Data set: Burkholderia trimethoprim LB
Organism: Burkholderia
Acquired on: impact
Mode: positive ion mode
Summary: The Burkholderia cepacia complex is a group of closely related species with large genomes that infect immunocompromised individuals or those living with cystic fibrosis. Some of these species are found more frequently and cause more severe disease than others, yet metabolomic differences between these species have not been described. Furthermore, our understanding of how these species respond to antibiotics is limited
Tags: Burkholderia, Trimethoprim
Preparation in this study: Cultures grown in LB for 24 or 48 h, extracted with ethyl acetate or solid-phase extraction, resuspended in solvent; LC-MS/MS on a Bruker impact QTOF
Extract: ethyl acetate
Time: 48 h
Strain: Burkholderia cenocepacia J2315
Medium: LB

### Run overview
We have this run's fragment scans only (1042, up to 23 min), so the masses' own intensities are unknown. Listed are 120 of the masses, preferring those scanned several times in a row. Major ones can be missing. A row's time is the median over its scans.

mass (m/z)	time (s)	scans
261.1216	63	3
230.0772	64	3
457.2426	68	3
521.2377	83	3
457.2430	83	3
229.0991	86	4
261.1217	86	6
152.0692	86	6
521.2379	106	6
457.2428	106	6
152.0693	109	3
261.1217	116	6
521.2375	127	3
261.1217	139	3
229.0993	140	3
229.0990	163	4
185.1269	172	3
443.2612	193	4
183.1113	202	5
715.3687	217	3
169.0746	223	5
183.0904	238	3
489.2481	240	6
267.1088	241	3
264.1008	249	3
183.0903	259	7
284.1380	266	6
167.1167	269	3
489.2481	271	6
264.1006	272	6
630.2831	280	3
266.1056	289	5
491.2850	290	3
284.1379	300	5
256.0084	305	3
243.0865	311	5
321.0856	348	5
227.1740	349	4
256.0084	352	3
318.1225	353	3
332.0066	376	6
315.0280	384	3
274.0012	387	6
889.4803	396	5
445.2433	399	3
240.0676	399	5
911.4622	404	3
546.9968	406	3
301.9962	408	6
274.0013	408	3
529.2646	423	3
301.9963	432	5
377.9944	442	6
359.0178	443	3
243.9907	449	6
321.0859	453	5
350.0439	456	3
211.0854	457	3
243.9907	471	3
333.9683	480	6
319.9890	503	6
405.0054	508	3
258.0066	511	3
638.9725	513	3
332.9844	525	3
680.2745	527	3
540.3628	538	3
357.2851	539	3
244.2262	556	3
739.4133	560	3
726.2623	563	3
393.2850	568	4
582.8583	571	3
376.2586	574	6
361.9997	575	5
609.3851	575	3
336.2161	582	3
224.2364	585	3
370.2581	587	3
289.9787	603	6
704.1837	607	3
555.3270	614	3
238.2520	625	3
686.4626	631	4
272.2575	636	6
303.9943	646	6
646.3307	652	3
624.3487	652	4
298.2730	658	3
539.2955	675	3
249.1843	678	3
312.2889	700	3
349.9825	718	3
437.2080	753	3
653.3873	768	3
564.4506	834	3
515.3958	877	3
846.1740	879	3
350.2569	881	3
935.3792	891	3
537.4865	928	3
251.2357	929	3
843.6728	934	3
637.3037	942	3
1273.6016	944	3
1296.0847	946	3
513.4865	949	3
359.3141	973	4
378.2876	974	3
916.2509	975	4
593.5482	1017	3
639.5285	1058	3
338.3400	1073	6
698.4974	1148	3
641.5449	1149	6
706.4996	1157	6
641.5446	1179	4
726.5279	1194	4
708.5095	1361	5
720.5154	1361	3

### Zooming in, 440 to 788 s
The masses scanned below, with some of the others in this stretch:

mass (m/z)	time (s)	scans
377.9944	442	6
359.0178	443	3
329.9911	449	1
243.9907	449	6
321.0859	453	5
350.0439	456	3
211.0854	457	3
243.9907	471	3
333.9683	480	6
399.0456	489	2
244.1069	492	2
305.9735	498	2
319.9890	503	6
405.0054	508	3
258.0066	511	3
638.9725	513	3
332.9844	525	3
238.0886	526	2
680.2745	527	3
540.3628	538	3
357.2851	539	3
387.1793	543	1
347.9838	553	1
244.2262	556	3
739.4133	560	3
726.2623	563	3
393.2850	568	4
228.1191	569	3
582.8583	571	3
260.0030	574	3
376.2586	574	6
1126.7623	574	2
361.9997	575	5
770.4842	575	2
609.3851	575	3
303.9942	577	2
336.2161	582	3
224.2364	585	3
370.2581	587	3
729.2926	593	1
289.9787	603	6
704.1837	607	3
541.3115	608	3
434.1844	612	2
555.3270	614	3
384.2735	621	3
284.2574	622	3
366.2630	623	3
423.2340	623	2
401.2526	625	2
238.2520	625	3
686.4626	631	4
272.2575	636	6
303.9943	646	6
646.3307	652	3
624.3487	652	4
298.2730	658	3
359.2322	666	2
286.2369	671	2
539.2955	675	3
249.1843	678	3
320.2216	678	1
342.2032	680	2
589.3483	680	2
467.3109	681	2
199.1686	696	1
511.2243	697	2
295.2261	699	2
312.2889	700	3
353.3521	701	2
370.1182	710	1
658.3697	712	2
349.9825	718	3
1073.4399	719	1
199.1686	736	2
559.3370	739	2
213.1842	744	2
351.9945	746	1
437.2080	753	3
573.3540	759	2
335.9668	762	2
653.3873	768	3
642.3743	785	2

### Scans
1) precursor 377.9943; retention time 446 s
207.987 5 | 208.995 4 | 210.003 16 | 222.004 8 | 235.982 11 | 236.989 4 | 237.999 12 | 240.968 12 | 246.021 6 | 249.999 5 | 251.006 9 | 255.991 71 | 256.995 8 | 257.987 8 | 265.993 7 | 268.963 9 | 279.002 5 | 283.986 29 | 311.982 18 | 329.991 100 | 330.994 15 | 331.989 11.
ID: Losses from the precursor: CH2O2 to 331.989, CH4S to 329.991. No formula scored well. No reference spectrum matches.

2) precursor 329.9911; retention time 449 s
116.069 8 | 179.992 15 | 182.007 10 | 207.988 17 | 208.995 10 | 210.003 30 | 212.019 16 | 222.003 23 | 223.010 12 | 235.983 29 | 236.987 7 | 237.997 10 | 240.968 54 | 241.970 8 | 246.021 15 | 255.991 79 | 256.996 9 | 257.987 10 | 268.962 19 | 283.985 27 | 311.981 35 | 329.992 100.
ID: Ion formula probably C12H12NO4S3+. Confidence 0.69.
Peak formulas, by exact mass: 329.992 = C12H12NO4S3+ precursor; 311.981 = C12H10NO3S3+ (loss of H2O); 283.985 = C11H10NO2S3+ (loss of CH2O2); 257.987 = C9H8NO4S2+ (loss of C3H4S); 255.991 = C10H10NOS3+ (loss of C2H2O3); 246.021 = C12H8NO3S+; 237.997 = C10H8NO2S2+ (loss of C2H4O2S); 235.983 = C10H6NO2S2+ (loss of C2H6O2S); 222.003 = C10H8NOS2+; 212.019 = C9H10NOS2+; 210.003 = C9H8NOS2+; 207.988 = C9H6NOS2+; 182.007 = C8H8NS2+; 179.992 = C8H6NS2+

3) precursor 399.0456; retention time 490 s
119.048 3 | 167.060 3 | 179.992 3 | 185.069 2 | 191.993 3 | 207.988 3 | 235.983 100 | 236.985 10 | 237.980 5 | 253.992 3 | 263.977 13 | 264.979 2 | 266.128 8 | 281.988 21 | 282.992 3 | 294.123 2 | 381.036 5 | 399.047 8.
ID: Candidate ion formulas, none certain: C19H15N2O4S2+, score 0.22. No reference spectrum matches.

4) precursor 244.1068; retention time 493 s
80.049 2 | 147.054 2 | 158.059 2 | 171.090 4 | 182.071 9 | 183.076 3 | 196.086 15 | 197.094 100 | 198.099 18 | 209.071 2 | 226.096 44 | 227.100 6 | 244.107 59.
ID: Likely formula C13H13N3O2 ([M+H]+, ion C13H14N3O2+). Confidence 0.79.
Peak formulas, by exact mass: 244.107 = C13H14N3O2+ precursor; 226.096 = C13H12N3O+ (loss of H2O); 196.086 = C12H10N3+ (loss of CH4O2); 182.071 = C11H8N3+ (loss of C2H6O2)

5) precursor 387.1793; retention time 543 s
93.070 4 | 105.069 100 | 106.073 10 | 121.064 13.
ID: Likely formula C22H26O6 ([M+H]+, ion C22H27O6+). Confidence 0.93.
Peak formulas, by exact mass: 121.064 = C8H9O+; 105.069 = C8H9+
Structure candidates for C22H26O6 [M+H]+, most likely first: Cc1ccc(C2OC3COC(c4ccc(C)cc4)OC3C(C(O)CO)O2)cc1: 0.51; Cc1ccc(C2OCC(C3OC(c4ccc(C)cc4)OC3C(O)CO)O2)cc1: 0.05; Cc1ccc(C2OCC(C(O)C(O)C3COC(c4ccc(C)cc4)O3)O2)cc1: 0.04; none of these: 0.40

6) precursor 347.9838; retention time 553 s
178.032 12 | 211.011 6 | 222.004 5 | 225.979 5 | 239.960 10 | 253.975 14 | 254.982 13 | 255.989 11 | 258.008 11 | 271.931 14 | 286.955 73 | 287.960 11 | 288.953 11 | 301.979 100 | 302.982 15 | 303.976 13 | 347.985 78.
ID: Reads as inorganic or metal-containing ion. Confidence 0.80.

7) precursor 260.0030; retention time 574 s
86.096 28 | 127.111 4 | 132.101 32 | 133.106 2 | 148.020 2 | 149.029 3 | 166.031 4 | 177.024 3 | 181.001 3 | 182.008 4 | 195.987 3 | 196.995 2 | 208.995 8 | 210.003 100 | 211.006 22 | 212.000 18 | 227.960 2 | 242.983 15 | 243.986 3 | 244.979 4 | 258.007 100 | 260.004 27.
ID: Losses from the precursor: CH4S to 212.000. No formula scored well. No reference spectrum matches.

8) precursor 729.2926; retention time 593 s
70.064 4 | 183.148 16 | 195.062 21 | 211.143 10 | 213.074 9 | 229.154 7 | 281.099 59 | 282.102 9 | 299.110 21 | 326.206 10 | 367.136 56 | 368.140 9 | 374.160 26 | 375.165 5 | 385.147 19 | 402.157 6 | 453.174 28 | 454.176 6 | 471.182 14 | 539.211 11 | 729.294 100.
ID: Likely formula C32H50O17 ([M+Na]+, ion C32H50NaO17+). Confidence 0.99. Class: Carboxylic acids and derivatives.
Peak formulas, by exact mass: 729.294 = C32H50NaO17+ precursor; 229.154 = C14H22NaO+
Structure candidates for C32H50O17 [M+Na]+, most likely first: CC(O)CC(=O)OC(C)CC(=O)OC(C)CC(=O)OC(C)CC(=O)OC(C)CC(=O)OC(C)CC(=O)OC(C)CC(=O)OC(C)CC(=O)O (in silico): 0.21; CCC(O)C(=O)OC(CC)C(=O)OC(CC)C(=O)OC(CC)C(=O)OC(CC)C(=O)OC(CC)C(=O)OC(CC)C(=O)OC(CC)C(=O)O: 0.04; none of these: 0.75

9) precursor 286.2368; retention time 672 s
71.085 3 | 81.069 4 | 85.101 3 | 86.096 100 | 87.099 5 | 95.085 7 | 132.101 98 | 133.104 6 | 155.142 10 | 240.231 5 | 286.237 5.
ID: Tentatively 2-(decanoylamino)hexanoic acid, CCCCCCCCCC(=O)NC(CCCC)C(=O)O or a related isomer (C16H31NO3, [M+H]+). Confidence 0.51. Class: Carboxylic acids and derivatives.
Peak formulas, by exact mass: 286.237 = C16H32NO3+ precursor; 240.231 = C15H30NO+ (loss of CH2O2); 155.142 = C10H19O+; 132.101 = C6H14NO2+; 95.085 = C7H11+; 86.096 = C5H12N+

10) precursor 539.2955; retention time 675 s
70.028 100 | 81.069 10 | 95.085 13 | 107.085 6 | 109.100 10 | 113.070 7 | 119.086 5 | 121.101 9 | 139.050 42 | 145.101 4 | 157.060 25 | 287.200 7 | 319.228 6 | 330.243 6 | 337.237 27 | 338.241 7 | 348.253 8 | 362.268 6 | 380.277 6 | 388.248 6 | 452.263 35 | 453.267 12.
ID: Ion formula probably C27H43N2O9+. Confidence 0.59.
Peak formulas, by exact mass: 452.263 = C24H38NO7+ (loss of C3H5NO2); 388.248 = C23H34NO4+; 380.277 = C22H38NO4+; 362.268 = C22H36NO3+; 348.253 = C21H34NO3+; 337.237 = C20H33O4+; 330.243 = C21H32NO2+; 287.200 = C19H27O2+; 157.060 = C6H9N2O3+; 145.101 = C11H13+; 139.050 = C6H7N2O2+; 121.101 = C9H13+; 119.086 = C9H11+; 113.070 = C5H9N2O+; 109.100 = C8H13+; 107.085 = C8H11+; 95.085 = C7H11+; 81.069 = C6H9+; 70.028 = C3H4NO+

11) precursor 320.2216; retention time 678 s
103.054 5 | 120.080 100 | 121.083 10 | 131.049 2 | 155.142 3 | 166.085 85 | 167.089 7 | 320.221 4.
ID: Putatively Phe-C10:0 (C19H29NO3, [M+H]+): CCCCCCCCCC(=O)NC(Cc1ccccc1)C(=O)O.
Peak formulas, by exact mass: 320.221 = C19H30NO3+ precursor; 166.085 = C9H12NO2+ (*NC(Cc1ccccc1)C(=O)O); 155.142 = C10H19O+ (*C(=O)CCCCCCCCC); 131.049 = C9H7O+; 120.080 = C8H10N+ phenylalanine immonium; 103.054 = C8H7+

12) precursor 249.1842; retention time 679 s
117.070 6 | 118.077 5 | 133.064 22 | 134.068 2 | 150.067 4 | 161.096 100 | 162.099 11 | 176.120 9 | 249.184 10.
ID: Likely formula C16H24O2 ([M+H]+, ion C16H25O2+). Confidence 0.89. Class: Organooxygen compounds.
Peak formulas, by exact mass: 249.184 = C16H25O2+ precursor; 161.096 = C11H13O+ (loss of C5H12O); 133.064 = C9H9O+; 117.070 = C9H9+

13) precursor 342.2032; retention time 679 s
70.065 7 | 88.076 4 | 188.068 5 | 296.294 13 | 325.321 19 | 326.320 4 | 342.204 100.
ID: Appears at about the same time as scan 11, and the two masses fit one molecule, C19H29NO3, as [M+H]+ there and [M+Na]+ here. That would make the ion C19H29NNaO3+.

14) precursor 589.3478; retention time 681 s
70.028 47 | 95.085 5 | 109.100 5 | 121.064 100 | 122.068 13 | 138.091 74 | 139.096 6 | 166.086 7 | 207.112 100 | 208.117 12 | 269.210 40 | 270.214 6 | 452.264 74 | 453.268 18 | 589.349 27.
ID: By mass alone: 95.085 C7H11+, 70.028 C3H4NO+. No formula scored well. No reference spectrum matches.

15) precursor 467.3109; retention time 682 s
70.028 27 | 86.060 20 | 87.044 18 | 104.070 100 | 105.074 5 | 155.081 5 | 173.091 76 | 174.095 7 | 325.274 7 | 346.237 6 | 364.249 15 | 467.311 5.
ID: By mass alone: 104.070 C4H10NO2+, 87.044 C4H7O2+, 86.060 C4H8NO+, 70.028 C3H4NO+. Candidate ion formulas, none certain: C25H43N2O6+, score 0.11. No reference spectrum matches.

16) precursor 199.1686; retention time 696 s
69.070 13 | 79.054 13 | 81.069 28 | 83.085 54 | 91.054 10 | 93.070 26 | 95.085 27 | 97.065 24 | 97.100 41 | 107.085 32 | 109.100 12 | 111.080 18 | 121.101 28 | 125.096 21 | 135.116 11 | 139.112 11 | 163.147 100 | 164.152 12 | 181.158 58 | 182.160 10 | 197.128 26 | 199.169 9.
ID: Likely 5-Dodecanolide, CCCCCCCC1CCCC(=O)O1 (C12H22O2, [M+H]+). Confidence 0.71. Class: Lactones.
Peak formulas, by exact mass: 199.169 = C12H23O2+ precursor; 181.158 = C12H21O+ (loss of H2O); 163.147 = C12H19+ (loss of 2 H2O); 139.112 = C9H15O+ (loss of C3H8O); 135.116 = C10H15+; 125.096 = C8H13O+ (loss of C4H10O); 121.101 = C9H13+; 111.080 = C7H11O+ (loss of C5H12O); 109.100 = C8H13+ (loss of C4H10O2); 107.085 = C8H11+; 97.100 = C7H13+; 97.065 = C6H9O+; 95.085 = C7H11+; 93.070 = C7H9+; 91.054 = C7H7+; 83.085 = C6H11+; 81.069 = C6H9+; 79.054 = C6H7+; 69.070 = C5H9+
Structure candidates for C12H22O2 [M+H]+, most likely first: 5-Dodecanolide, CCCCCCCC1CCCC(=O)O1: 0.71; gamma-Dodecalactone, CCCCCCCCC1CCC(=O)O1: 0.05; 7-Hexyloxepan-2-one, CCCCCCC1CCCCC(=O)O1: 0.05; none of these: 0.19

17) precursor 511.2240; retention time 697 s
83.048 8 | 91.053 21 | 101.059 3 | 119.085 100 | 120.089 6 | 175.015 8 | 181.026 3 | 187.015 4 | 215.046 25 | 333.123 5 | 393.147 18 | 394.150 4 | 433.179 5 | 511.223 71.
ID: Ion formula probably C29H36O6P+. Confidence 0.78.
Peak formulas, by exact mass: 511.223 = C29H36O6P+ precursor; 433.179 = C23H30O6P+ (loss of C6H6); 333.123 = C18H22O4P+; 119.085 = C9H11+; 91.053 = C7H7+; 83.048 = C5H7O+
Structure candidates for C29H35O6P [M+H]+, most likely first: CC(C)(c1ccccc1)c1ccc(OP2(=O)OCC(CO)(CO)CO2)c(C(C)(C)c2ccccc2)c1 (in silico): 0.10; none of these: 0.90

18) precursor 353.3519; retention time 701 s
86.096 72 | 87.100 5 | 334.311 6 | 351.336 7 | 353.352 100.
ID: Likely formula C22H44N2O ([M+H]+, ion C22H45N2O+). A better scan would help confirm this. Confidence 0.85.
Peak formulas, by exact mass: 353.352 = C22H45N2O+ precursor; 86.096 = C5H12N+

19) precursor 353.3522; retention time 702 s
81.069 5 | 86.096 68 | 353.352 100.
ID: Ion formula probably C22H45N2O+. Confidence 0.76.
Peak formulas, by exact mass: 353.352 = C22H45N2O+ precursor; 86.096 = C5H12N+; 81.069 = C6H9+

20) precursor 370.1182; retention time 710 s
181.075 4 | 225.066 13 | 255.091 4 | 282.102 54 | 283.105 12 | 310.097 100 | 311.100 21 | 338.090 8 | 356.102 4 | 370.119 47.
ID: Tentatively COC(=O)c1cc2c([nH]c3ccccc32)c(C(=O)c2c[nH]c3ccccc23)n1 or a related isomer (C22H15N3O3, [M+H]+). Confidence 0.51.
Peak formulas, by exact mass: 370.119 = C22H16N3O3+ precursor; 356.102 = C21H14N3O3+ (loss of CH2); 338.090 = C21H12N3O2+ (loss of CH4O); 310.097 = C20H12N3O+ (loss of C2H4O2); 282.102 = C19H12N3+ (loss of C3H4O3); 255.091 = C18H11N2+; 225.066 = C13H9N2O2+
Structure candidates for C22H15N3O3 [M+H]+, most likely first: COC(=O)c1cc2c([nH]c3ccccc32)c(C(=O)c2c[nH]c3ccccc23)n1: 0.41; COC(=O)c1cc2c([nH]c3ccccc32)c(=O)c(-c2c[nH]c3ccccc23)n1 (in silico): 0.06; none of these: 0.53

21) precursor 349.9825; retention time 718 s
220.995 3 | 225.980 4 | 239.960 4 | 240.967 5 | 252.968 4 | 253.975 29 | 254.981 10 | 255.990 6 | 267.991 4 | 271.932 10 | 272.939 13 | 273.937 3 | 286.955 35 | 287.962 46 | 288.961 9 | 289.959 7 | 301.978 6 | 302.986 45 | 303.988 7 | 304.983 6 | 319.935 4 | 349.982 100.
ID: Reads as inorganic or metal-containing ion. Confidence 0.80.

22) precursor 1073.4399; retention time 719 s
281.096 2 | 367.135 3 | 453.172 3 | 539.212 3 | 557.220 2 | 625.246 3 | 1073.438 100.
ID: Likely formula C48H74O25 ([M+Na]+, ion C48H74NaO25+). Confidence 0.90.
Structure candidates for C48H74O25 [M+Na]+, most likely first: CC(O)CC(=O)OC(C)CC(=O)OC(C)CC(=O)OC(C)CC(=O)OC(C)CC(=O)OC(C)CC(=O)OC(C)CC(=O)OC(C)CC(=O)OC(C)CC(=O)OC(C)CC(=O)OC(C)CC(=O)OC(C)CC(=O)O (in silico): 0.21; none of these: 0.79

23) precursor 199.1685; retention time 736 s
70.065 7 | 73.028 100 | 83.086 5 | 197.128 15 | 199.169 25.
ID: Likely the lipid FA 12:1 (C12H22O2, [M+H]+). Confidence 0.85.
Peak formulas, by exact mass: 199.169 = C12H23O2+ precursor; 83.086 = C6H11+; 73.028 = C3H5O2+

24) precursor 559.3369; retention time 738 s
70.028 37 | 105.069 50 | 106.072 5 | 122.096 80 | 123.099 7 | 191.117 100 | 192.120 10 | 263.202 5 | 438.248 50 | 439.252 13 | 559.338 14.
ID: By mass alone: 105.069 C8H9+, 70.028 C3H4NO+. No formula scored well. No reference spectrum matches.

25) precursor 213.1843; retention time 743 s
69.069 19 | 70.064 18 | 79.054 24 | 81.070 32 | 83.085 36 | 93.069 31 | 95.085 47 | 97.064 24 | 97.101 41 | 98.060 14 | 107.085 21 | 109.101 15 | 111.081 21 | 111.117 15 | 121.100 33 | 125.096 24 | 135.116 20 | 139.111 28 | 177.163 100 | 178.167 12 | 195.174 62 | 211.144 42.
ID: Losses from the precursor: H2O to 195.174, 2 H2O to 177.163. By mass alone: 111.117 C8H15+, 109.101 C8H13+, 97.101 C7H13+, 95.085 C7H11+, 83.085 C6H11+, 81.070 C6H9+, 69.069 C5H9+. No formula scored well. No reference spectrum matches.

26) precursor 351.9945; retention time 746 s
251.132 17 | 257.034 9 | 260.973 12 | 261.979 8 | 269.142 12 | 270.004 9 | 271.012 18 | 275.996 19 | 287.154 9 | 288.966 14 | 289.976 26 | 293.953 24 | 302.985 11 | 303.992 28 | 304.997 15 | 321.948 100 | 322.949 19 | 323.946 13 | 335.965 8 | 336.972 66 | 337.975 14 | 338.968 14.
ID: Reads as inorganic or metal-containing ion. Confidence 0.80.

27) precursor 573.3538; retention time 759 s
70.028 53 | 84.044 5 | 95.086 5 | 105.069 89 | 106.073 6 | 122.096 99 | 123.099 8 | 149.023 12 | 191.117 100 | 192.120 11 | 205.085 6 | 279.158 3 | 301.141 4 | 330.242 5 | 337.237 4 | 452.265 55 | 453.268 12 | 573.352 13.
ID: By mass alone: 122.096 C8H12N+, 105.069 C8H9+, 95.086 C7H11+, 84.044 C4H6NO+, 70.028 C3H4NO+. No formula scored well. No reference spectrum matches.

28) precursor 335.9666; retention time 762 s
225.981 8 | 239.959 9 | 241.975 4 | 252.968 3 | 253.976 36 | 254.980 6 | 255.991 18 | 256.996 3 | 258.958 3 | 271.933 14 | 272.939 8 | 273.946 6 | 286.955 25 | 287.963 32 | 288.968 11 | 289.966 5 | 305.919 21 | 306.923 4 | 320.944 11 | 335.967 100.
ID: Reads as inorganic or metal-containing ion. Confidence 0.80.

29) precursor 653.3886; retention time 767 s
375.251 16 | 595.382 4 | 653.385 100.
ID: Ion formula probably C32H59O13+. The selected precursor is its M+2 isotope peak.

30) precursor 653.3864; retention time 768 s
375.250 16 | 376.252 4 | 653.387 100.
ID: Ion formula probably C32H59O13+. The selected precursor is its M+2 isotope peak.

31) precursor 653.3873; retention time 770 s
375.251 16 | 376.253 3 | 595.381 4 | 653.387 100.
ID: Ion formula probably C32H59O13+. The selected precursor is its M+2 isotope peak.

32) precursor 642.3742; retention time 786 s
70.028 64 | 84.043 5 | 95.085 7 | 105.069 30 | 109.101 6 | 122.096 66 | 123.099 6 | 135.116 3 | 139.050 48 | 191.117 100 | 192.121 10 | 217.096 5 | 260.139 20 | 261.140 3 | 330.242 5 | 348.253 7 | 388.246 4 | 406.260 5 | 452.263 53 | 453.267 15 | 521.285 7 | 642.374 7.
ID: By mass alone: 122.096 C8H12N+, 109.101 C8H13+, 105.069 C8H9+, 70.028 C3H4NO+. Candidate ion formulas, none certain: C33H57NO9P+, score 0.37. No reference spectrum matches.

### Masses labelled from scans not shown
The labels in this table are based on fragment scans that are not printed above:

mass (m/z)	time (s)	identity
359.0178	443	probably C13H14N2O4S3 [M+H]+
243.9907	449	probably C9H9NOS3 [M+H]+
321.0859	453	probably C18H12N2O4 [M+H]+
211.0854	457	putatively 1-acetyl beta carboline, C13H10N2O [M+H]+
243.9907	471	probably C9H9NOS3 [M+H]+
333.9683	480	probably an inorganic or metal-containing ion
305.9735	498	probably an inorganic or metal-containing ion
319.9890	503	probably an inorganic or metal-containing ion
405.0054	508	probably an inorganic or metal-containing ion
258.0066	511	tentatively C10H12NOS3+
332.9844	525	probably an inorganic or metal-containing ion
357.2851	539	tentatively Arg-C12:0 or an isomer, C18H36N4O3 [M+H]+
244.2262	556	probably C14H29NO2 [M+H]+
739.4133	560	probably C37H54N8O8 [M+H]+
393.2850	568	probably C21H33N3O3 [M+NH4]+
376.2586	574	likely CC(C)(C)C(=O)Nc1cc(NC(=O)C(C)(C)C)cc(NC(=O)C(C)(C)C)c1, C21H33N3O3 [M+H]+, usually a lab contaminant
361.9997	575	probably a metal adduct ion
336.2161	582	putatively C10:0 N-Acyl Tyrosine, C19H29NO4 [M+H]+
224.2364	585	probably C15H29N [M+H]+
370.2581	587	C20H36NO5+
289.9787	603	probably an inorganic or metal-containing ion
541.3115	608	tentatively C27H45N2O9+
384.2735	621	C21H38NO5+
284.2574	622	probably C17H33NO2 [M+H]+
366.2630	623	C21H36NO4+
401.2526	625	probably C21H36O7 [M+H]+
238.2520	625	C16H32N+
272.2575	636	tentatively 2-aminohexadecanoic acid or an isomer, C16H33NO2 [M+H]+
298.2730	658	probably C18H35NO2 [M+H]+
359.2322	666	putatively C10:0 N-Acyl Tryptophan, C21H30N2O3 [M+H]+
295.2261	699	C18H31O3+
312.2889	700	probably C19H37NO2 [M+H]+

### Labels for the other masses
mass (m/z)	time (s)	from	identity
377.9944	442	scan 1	unknown
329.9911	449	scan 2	tentatively C12H12NO4S3+
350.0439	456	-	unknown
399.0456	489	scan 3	unknown
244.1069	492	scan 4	probably C13H13N3O2 [M+H]+
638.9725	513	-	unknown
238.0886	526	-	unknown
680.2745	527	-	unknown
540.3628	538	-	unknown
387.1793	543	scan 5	probably C22H26O6 [M+H]+
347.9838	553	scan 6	probably an inorganic or metal-containing ion
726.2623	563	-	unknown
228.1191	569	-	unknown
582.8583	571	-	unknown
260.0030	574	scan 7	unknown
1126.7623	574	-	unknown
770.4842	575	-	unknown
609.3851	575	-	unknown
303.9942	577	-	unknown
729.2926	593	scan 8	probably C32H50O17 [M+Na]+
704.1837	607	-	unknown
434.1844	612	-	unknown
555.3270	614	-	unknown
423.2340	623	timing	probably [M+Na]+ of the molecule that gives 401.2526 (C21H36O7)
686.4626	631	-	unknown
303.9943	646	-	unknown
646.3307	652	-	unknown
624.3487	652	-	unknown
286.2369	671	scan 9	tentatively 2-(decanoylamino)hexanoic acid or an isomer, C16H31NO3 [M+H]+
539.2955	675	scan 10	tentatively C27H43N2O9+
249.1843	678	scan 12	probably C16H24O2 [M+H]+
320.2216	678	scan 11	putatively Phe-C10:0, C19H29NO3 [M+H]+
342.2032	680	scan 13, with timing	probably [M+Na]+ of the molecule that gives 320.2216 (putatively Phe-C10:0)
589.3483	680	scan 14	unknown
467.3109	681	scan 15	unknown
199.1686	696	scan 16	likely 5-Dodecanolide, C12H22O2 [M+H]+
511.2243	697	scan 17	tentatively C29H36O6P+
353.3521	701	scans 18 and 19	probably C22H44N2O [M+H]+
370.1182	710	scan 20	tentatively COC(=O)c1cc2c([nH]c3ccccc32)c(C(=O)c2c[nH]c3ccccc23)n1 or an isomer, C22H15N3O3 [M+H]+
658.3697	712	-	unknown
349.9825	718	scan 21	probably an inorganic or metal-containing ion
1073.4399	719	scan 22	probably C48H74O25 [M+Na]+
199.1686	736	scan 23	likely FA 12:1, C12H22O2 [M+H]+
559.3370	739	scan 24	unknown
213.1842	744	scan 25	unknown
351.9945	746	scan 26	probably an inorganic or metal-containing ion
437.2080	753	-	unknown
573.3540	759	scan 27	unknown
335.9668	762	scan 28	probably an inorganic or metal-containing ion
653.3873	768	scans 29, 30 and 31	perhaps an isotope peak of C32H59O13+
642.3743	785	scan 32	unknown

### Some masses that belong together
- At 625 s, 2 masses probably come from one molecule, C21H36O7: 401.2526 [M+H]+ and 423.2340 [M+Na]+.
- At 678 s, 2 masses probably come from one molecule, putatively Phe-C10:0 (C19H29NO3): 320.2216 [M+H]+ and 342.2032 [M+Na]+.